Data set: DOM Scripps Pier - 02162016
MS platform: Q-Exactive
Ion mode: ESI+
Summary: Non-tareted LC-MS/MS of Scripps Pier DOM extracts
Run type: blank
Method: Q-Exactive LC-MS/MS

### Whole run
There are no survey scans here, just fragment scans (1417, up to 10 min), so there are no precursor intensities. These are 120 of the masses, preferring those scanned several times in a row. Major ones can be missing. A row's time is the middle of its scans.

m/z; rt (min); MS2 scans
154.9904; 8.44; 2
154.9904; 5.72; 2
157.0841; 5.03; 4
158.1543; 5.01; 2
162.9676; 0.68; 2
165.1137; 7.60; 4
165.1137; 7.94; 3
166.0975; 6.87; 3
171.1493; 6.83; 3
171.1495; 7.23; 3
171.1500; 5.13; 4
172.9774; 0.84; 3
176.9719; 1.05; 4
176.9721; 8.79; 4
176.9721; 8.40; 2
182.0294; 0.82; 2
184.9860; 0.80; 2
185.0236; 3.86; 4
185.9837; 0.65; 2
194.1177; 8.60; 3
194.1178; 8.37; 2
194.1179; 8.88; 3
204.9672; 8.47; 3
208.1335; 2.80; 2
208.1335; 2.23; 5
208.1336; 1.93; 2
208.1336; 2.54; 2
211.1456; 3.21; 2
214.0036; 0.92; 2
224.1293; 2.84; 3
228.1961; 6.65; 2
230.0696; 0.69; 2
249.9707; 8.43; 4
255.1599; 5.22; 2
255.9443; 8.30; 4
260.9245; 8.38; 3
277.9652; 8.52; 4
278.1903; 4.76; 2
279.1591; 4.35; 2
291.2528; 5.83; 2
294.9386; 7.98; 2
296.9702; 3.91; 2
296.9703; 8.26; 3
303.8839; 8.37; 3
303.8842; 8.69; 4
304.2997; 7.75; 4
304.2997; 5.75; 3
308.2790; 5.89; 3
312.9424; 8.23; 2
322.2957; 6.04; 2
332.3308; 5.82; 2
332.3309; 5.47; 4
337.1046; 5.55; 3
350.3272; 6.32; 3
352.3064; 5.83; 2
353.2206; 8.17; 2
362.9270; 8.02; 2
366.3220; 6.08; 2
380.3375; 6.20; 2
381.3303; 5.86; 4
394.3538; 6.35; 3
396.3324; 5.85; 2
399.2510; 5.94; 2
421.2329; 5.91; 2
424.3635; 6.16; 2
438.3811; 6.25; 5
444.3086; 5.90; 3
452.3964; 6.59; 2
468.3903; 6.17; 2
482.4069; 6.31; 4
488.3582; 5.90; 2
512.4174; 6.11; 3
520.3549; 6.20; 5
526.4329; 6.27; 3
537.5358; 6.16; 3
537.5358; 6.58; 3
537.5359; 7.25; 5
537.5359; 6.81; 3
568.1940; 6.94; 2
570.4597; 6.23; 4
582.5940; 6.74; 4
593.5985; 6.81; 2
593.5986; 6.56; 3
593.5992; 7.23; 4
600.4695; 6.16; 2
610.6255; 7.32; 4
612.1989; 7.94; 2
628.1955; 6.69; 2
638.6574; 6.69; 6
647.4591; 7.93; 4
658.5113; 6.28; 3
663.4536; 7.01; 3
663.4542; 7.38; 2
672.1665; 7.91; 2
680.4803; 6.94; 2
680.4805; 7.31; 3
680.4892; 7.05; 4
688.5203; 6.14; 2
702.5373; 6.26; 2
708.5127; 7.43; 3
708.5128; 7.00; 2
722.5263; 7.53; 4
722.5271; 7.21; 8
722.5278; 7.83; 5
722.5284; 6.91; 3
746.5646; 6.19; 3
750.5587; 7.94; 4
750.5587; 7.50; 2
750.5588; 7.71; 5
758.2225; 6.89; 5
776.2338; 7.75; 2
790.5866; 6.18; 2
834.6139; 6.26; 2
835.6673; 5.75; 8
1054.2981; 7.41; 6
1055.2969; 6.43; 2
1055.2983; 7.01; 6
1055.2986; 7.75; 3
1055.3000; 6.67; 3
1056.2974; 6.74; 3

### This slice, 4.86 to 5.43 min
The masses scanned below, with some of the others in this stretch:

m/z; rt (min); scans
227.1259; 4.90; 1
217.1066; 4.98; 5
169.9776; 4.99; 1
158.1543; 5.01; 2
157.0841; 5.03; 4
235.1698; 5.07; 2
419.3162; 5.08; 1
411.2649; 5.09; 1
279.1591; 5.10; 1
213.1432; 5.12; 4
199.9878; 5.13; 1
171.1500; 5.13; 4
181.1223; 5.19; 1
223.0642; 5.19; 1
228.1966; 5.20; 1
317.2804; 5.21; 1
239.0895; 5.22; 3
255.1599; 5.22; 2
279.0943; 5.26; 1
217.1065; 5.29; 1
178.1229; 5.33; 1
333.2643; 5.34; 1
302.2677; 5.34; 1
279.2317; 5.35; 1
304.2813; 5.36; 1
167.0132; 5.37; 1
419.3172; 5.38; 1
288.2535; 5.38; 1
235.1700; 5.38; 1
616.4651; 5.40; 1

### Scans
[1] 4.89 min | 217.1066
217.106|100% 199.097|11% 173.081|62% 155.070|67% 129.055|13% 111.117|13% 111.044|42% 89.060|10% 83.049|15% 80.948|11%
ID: [M+H]+ of C10H16O5; best candidate, uncertain: Lactone G (AA-DEG), O=C1CCCCC(=O)OCCOCCO1. Estimated probability 0.65.
Possible structures (probability):
- 65% Lactone G (AA-DEG), O=C1CCCCC(=O)OCCOCCO1 as [M+H]+
- 7% bis(2-hydroxyethyl) hexanedioate, O=C(CCCCC(=O)OCCO)OCCO as [M+H-H2O]+
- 6% 6-[2-(2-hydroxyethoxy)ethoxy]-6-oxohexanoic acid, O=C(O)CCCCC(=O)OCCOCCO as [M+H-H2O]+
- 22% none of these
Peaks:
- 83.049 C5H7O+
- 89.060 C4H9O2+
- 111.044 C6H7O2+
- 111.117 C8H15+
- 129.055 C6H9O3+
- 155.070 C8H11O3+
- 173.081 C8H13O4+
- 199.097 C10H15O4+
- 217.106 C10H17O5+ (precursor)

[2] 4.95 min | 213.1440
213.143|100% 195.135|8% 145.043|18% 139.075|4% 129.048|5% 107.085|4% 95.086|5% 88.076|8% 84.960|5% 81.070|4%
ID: Unassigned.

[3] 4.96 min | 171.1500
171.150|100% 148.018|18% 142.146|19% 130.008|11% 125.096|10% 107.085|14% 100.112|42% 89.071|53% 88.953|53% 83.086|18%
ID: Ion C9H19N2O+, likely [M+H]+ of C9H18N2O; structure open. Estimated probability 0.97.
Possible structures for C9H18N2O [M+H]+ (probability):
- 16% 2-amino-N-cyclohexylpropanamide, CC(N)C(=O)NC1CCCCC1
- 4% 1-Cyclohexyl-3-ethylurea, CCNC(=O)NC1CCCCC1
- 80% none of these
Peaks:
- 83.086 C6H11+
- 89.071 C3H9N2O+
- 100.112 C6H14N+
- 107.085 C8H11+
- 125.096 C8H13O+
- 171.150 C9H19N2O+ (precursor)

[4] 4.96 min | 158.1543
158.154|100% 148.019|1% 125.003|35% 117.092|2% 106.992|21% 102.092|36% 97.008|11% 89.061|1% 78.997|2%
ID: Ion C9H20NO+, likely [M+H]+ of C9H19NO; structure open.

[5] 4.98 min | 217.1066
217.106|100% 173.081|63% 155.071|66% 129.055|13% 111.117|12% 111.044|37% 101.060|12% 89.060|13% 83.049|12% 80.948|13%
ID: [M+H]+ of C10H16O5; best candidate, uncertain: Lactone G (AA-DEG), O=C1CCCCC(=O)OCCOCCO1. Estimated probability 0.65.
Possible structures (probability):
- 65% Lactone G (AA-DEG), O=C1CCCCC(=O)OCCOCCO1 as [M+H]+
- 7% bis(2-hydroxyethyl) hexanedioate, O=C(CCCCC(=O)OCCO)OCCO as [M+H-H2O]+
- 6% 6-[2-(2-hydroxyethoxy)ethoxy]-6-oxohexanoic acid, O=C(O)CCCCC(=O)OCCOCCO as [M+H-H2O]+
- 22% none of these
Peaks:
- 83.049 C5H7O+
- 89.060 C4H9O2+
- 101.060 C5H9O2+
- 111.044 C6H7O2+
- 111.117 C8H15+
- 129.055 C6H9O3+
- 155.071 C8H11O3+
- 173.081 C8H13O4+
- 217.106 C10H17O5+ (precursor)

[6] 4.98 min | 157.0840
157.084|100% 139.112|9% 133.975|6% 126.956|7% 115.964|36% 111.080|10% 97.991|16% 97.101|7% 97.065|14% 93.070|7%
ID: No confident match or formula.

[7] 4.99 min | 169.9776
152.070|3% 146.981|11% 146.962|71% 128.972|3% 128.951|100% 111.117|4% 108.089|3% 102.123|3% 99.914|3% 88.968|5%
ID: Reads as inorganic or metal-containing ion. Estimated probability 0.80.

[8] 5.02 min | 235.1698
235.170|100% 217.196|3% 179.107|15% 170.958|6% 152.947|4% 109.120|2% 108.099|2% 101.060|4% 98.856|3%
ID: Best ion formula, uncertain: C15H23O2+.

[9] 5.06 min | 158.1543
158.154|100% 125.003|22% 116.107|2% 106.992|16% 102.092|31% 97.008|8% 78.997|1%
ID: Ion C9H20NO+, likely [M+H]+ of C9H19NO; structure open.

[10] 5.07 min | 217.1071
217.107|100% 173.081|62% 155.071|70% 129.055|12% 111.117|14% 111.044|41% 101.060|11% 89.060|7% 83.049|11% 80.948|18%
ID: [M+H]+ of C10H16O5; best candidate, uncertain: Lactone G (AA-DEG), O=C1CCCCC(=O)OCCOCCO1. Estimated probability 0.65.
Possible structures (probability):
- 65% Lactone G (AA-DEG), O=C1CCCCC(=O)OCCOCCO1 as [M+H]+
- 7% bis(2-hydroxyethyl) hexanedioate, O=C(CCCCC(=O)OCCO)OCCO as [M+H-H2O]+
- 6% 6-[2-(2-hydroxyethoxy)ethoxy]-6-oxohexanoic acid, O=C(O)CCCCC(=O)OCCOCCO as [M+H-H2O]+
- 22% none of these
Peaks:
- 83.049 C5H7O+
- 89.060 C4H9O2+
- 101.060 C5H9O2+
- 111.044 C6H7O2+
- 111.117 C8H15+
- 129.055 C6H9O3+
- 155.071 C8H11O3+
- 173.081 C8H13O4+
- 217.107 C10H17O5+ (precursor)

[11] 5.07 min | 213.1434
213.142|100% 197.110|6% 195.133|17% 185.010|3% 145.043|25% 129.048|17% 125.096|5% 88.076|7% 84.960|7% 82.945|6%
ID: Neutral losses: H2O to 195.133.

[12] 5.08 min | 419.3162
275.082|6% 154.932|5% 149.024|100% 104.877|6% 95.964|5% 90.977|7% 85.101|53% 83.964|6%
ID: Tentatively Diisononyl phthalate, CC(C)CCCCCCOC(=O)c1ccccc1C(=O)OCCCCCCC(C)C or a related isomer (C26H42O4, [M+H]+). Estimated probability 0.63.
Peaks:
- 85.101 C6H13+
- 149.024 C8H5O3+

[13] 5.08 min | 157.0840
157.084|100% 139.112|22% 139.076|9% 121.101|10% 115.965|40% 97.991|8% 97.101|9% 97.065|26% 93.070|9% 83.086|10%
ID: No annotation.

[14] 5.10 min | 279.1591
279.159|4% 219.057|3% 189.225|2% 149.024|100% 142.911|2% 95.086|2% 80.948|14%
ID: Tentatively Dibutyl phthalate, CCCCOC(=O)c1ccccc1C(=O)OCCCC or a related isomer (C16H22O4, [M+H]+). Estimated probability 0.61.
Peaks:
- 149.024 C8H5O3+
- 279.159 C16H23O4+ (precursor)

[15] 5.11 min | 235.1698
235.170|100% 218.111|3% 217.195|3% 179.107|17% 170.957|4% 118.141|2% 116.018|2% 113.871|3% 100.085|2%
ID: Best ion formula, uncertain: C15H23O2+.

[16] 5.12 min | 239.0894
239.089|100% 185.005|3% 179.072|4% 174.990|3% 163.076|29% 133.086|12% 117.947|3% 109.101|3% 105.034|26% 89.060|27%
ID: Ion C10H16NaO5+, likely [M+Na]+ of C10H16O5; structure open. Another ion of the same compound would help confirm this. Estimated probability 0.75.
Peaks:
- 89.060 C4H9O2+
- 105.034 C7H5O+
- 109.101 C8H13+
- 133.086 C6H13O3+
- 163.076 C10H11O2+
- 239.089 C10H16NaO5+ (precursor)

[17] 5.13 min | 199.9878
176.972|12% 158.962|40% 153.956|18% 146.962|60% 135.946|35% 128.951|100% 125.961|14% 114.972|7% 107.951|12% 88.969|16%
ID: Reads as inorganic or metal-containing ion. Estimated probability 0.80.

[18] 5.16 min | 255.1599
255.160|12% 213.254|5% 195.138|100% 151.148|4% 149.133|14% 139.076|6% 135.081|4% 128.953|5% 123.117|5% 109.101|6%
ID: Ion C14H23O4+, likely [M+H]+ of C14H22O4; structure open. Estimated probability 0.87.
Peaks:
- 109.101 C8H13+
- 123.117 C9H15+
- 139.076 C8H11O2+
- 149.133 C11H17+
- 151.148 C11H19+
- 195.138 C12H19O2+
- 255.160 C14H23O4+ (precursor)

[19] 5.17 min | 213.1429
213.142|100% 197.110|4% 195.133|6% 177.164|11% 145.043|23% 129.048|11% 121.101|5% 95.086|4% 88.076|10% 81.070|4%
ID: Neutral losses: H2O to 195.133.

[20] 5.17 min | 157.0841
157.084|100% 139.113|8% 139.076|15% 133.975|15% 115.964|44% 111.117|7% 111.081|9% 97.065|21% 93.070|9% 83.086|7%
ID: No confident match or formula.

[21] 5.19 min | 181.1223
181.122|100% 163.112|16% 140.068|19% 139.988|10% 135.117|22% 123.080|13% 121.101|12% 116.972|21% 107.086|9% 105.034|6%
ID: Likely Dihydroactinidiolide, CC1(C)CCCC2(C)OC(=O)C=C12 (C11H16O2, [M+H]+). Estimated probability 0.84.
Possible structures for C11H16O2 [M+H]+ (probability):
- 84% Dihydroactinidiolide, CC1(C)CCCC2(C)OC(=O)C=C12
- 16% none of these
Peaks:
- 107.086 C8H11+
- 121.101 C9H13+
- 123.080 C8H11O+
- 135.117 C10H15+
- 163.112 C11H15O+
- 181.122 C11H17O2+ (precursor)

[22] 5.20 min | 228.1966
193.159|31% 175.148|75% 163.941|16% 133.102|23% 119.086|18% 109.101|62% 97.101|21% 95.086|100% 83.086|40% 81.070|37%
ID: The ion is C13H26NO2+. Estimated probability 1.00.
Peaks:
- 81.070 C6H9+
- 83.086 C6H11+
- 95.086 C7H11+
- 97.101 C7H13+
- 109.101 C8H13+
- 119.086 C9H11+
- 133.102 C10H13+
- 175.148 C13H19+
- 193.159 C13H21O+

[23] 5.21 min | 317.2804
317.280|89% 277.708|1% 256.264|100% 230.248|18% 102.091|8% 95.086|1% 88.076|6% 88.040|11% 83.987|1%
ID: The ion is C17H37N2O3+. Estimated probability 0.97.
Possible structures for C17H36N2O3 [M+H]+ (probability):
- 11% CCCCCCCCCCCCN(CCO)CCOC(N)=O (in silico)
- 89% none of these
Peaks:
- 88.040 C3H6NO2+
- 88.076 C4H10NO+
- 102.091 C5H12NO+
- 230.248 C14H32NO+
- 256.264 C16H34NO+
- 317.280 C17H37N2O3+ (precursor)

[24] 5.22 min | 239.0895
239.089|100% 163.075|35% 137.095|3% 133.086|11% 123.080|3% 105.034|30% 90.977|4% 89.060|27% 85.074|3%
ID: Ion C10H16NaO5+, likely [M+Na]+ of C10H16O5; structure open. Another ion of the same compound would help confirm this. Estimated probability 0.75.
Peaks:
- 89.060 C4H9O2+
- 105.034 C7H5O+
- 123.080 C8H11O+
- 133.086 C6H13O3+
- 137.095 C7H14NaO+
- 163.075 C10H11O2+
- 239.089 C10H16NaO5+ (precursor)

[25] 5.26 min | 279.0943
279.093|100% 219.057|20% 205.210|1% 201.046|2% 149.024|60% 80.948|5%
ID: The ion is C18H16OP+.

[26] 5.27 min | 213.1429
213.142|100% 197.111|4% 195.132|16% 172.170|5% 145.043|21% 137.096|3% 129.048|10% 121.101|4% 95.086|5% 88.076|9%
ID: Neutral losses: H2O to 195.132.

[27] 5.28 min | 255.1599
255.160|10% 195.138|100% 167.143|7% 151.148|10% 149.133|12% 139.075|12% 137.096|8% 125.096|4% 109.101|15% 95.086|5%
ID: Ion C14H23O4+, likely [M+H]+ of C14H22O4; structure open. Estimated probability 0.91.
Peaks:
- 95.086 C7H11+
- 109.101 C8H13+
- 125.096 C8H13O+
- 137.096 C9H13O+
- 139.075 C8H11O2+
- 149.133 C11H17+
- 151.148 C11H19+
- 167.143 C11H19O+
- 195.138 C12H19O2+
- 255.160 C14H23O4+ (precursor)

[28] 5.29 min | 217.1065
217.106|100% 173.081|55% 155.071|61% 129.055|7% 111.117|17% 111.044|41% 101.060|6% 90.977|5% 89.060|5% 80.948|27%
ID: [M+H]+ of C10H16O5; best candidate, uncertain: Lactone G (AA-DEG), O=C1CCCCC(=O)OCCOCCO1. Estimated probability 0.65.
Possible structures (probability):
- 65% Lactone G (AA-DEG), O=C1CCCCC(=O)OCCOCCO1 as [M+H]+
- 7% bis(2-hydroxyethyl) hexanedioate, O=C(CCCCC(=O)OCCO)OCCO as [M+H-H2O]+
- 6% 6-[2-(2-hydroxyethoxy)ethoxy]-6-oxohexanoic acid, O=C(O)CCCCC(=O)OCCOCCO as [M+H-H2O]+
- 22% none of these
Peaks:
- 89.060 C4H9O2+
- 101.060 C5H9O2+
- 111.044 C6H7O2+
- 111.117 C8H15+
- 129.055 C6H9O3+
- 155.071 C8H11O3+
- 173.081 C8H13O4+
- 217.106 C10H17O5+ (precursor)

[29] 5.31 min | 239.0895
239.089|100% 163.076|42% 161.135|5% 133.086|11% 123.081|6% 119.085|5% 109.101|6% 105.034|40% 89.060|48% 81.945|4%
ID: [M+Na]+ of C10H16O5; best candidate, uncertain: Lactone G (AA-DEG), O=C1CCCCC(=O)OCCOCCO1. Another ion of the same compound would help confirm this. Estimated probability 0.63.
Peaks:
- 89.060 C4H9O2+
- 105.034 C7H5O+
- 109.101 C8H13+
- 119.085 C9H11+
- 123.081 C8H11O+
- 133.086 C6H13O3+
- 163.076 C10H11O2+
- 239.089 C10H16NaO5+ (precursor)

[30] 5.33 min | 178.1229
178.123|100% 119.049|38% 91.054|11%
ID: The ion is C11H16NO+. Estimated probability 1.00.
Peaks:
- 91.054 C7H7+
- 119.049 C8H7O+
- 178.123 C11H16NO+ (precursor)

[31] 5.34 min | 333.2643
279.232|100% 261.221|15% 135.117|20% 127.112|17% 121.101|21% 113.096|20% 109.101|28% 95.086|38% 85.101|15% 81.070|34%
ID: Ion C18H37O5+, likely [M+H]+ of C18H36O5; structure open. Estimated probability 0.99.
Possible structures for C18H36O5 [M+H]+ (probability):
- 9% 9,11,12-trihydroxyoctadecanoic acid, CCCCCCC(O)C(O)CC(O)CCCCCCCC(=O)O
- 6% 10,11,12-trihydroxyoctadecanoic acid, CCCCCCC(O)C(O)C(O)CCCCCCCCC(=O)O
- 5% 9,10,12-trihydroxyoctadecanoic acid, CCCCCCC(O)CC(O)C(O)CCCCCCCC(=O)O
- 80% none of these
Peaks:
- 81.070 C6H9+
- 85.101 C6H13+
- 95.086 C7H11+
- 109.101 C8H13+
- 113.096 C7H13O+
- 121.101 C9H13+
- 127.112 C8H15O+
- 135.117 C10H15+
- 261.221 C18H29O+
- 279.232 C18H31O2+

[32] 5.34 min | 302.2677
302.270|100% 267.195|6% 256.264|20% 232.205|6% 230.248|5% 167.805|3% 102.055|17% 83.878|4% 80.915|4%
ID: Neutral losses: CH2O2 to 256.264.

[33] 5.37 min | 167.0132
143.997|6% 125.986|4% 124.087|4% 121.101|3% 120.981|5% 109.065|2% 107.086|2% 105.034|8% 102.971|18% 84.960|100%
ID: Reads as inorganic or metal-containing ion. Estimated probability 0.80.

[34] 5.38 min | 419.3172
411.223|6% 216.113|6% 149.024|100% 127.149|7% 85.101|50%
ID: Tentatively Diisononyl phthalate, CC(C)CCCCCCOC(=O)c1ccccc1C(=O)OCCCCCCC(C)C or a related isomer (C26H42O4, [M+H]+). Estimated probability 0.52. Likely class: Benzene and substituted derivatives.
Peaks:
- 85.101 C6H13+
- 127.149 C9H19+
- 149.024 C8H5O3+

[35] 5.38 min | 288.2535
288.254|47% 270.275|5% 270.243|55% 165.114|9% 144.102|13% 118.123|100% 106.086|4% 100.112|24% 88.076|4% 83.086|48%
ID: Ion C16H34NO3+, likely [M+H]+ of C16H33NO3; structure open. Estimated probability 0.99.
Peaks:
- 83.086 C6H11+
- 88.076 C4H10NO+
- 100.112 C6H14N+
- 106.086 C4H12NO2+
- 118.123 C6H16NO+
- 144.102 C7H14NO2+
- 270.243 C16H32NO2+
- 288.254 C16H34NO3+ (precursor)

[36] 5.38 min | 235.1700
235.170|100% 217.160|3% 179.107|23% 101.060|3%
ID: Ion C15H23O2+, likely [M+H]+ of C15H22O2; structure open. Estimated probability 0.90.
Peaks:
- 101.060 C5H9O2+
- 179.107 C11H15O2+
- 217.160 C15H21O+
- 235.170 C15H23O2+ (precursor)

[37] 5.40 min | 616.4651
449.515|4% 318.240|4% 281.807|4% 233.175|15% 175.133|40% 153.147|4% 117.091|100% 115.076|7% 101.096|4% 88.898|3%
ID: [M+NH4]+ of C30H62O11: PPG (10), CC(O)COC(C)COC(C)COC(C)COC(C)COC(C)COC(C)COC(C)COC(C)COC(C)CO, or an isomer much like it. Estimated probability 0.93.
Possible structures for C30H62O11 [M+NH4]+ (probability):
- 47% PPG (10), CC(O)COC(C)COC(C)COC(C)COC(C)COC(C)COC(C)COC(C)COC(C)COC(C)CO
- 10% CC(O)COC(C)COC(C)COC(C)COC(C)COCC(C)OCC(C)OCC(C)OCC(C)OCC(C)O
- 43% none of these
Peaks:
- 101.096 C6H13O+
- 115.076 C6H11O2+
- 117.091 C6H13O2+
- 175.133 C9H19O3+
- 233.175 C12H25O4+

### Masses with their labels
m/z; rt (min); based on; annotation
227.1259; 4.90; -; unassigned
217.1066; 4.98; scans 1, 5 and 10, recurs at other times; tentatively Lactone G (AA-DEG), C10H16O5 [M+H]+, usually a lab contaminant (perhaps background, or a peak's tail)
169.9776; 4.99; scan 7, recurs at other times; probably an inorganic or metal-containing ion (perhaps background, or a peak's tail)
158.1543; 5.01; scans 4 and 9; probably C9H19NO [M+H]+
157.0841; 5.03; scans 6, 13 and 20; unassigned
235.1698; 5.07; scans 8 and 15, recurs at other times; tentatively C15H23O2+ (perhaps background, or a peak's tail)
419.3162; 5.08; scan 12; tentatively Diisononyl phthalate or an isomer, C26H42O4 [M+H]+, usually a lab contaminant
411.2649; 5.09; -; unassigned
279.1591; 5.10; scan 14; tentatively Dibutyl phthalate or an isomer, C16H22O4 [M+H]+, usually a lab contaminant
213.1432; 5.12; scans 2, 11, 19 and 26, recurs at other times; unassigned (perhaps background, or a peak's tail)
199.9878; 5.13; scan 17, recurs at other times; probably an inorganic or metal-containing ion (perhaps background, or a peak's tail)
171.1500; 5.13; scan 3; probably C9H18N2O [M+H]+
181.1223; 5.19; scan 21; likely Dihydroactinidiolide, C11H16O2 [M+H]+
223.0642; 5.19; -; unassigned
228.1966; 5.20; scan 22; C13H26NO2+
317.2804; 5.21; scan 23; C17H37N2O3+
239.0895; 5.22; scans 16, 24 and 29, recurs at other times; tentatively Lactone G (AA-DEG), C10H16O5 [M+Na]+, usually a lab contaminant (perhaps background, or a peak's tail)
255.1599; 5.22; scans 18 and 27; probably C14H22O4 [M+H]+
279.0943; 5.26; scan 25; probably C18H16OP+
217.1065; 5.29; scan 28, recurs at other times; tentatively Lactone G (AA-DEG), C10H16O5 [M+H]+, usually a lab contaminant (perhaps background, or a peak's tail)
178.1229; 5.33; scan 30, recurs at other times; C11H16NO+ (perhaps background, or a peak's tail)
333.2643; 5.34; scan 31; probably C18H36O5 [M+H]+
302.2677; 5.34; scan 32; unassigned
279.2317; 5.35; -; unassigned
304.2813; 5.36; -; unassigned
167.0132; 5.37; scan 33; probably an inorganic or metal-containing ion
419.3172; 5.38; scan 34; tentatively Diisononyl phthalate or an isomer, C26H42O4 [M+H]+, usually a lab contaminant
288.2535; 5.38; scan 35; probably C16H33NO3 [M+H]+
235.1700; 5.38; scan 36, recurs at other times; probably C15H22O2 [M+H]+ (perhaps background, or a peak's tail)
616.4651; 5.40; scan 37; PPG (10) or an isomer, C30H62O11 [M+NH4]+, usually a lab contaminant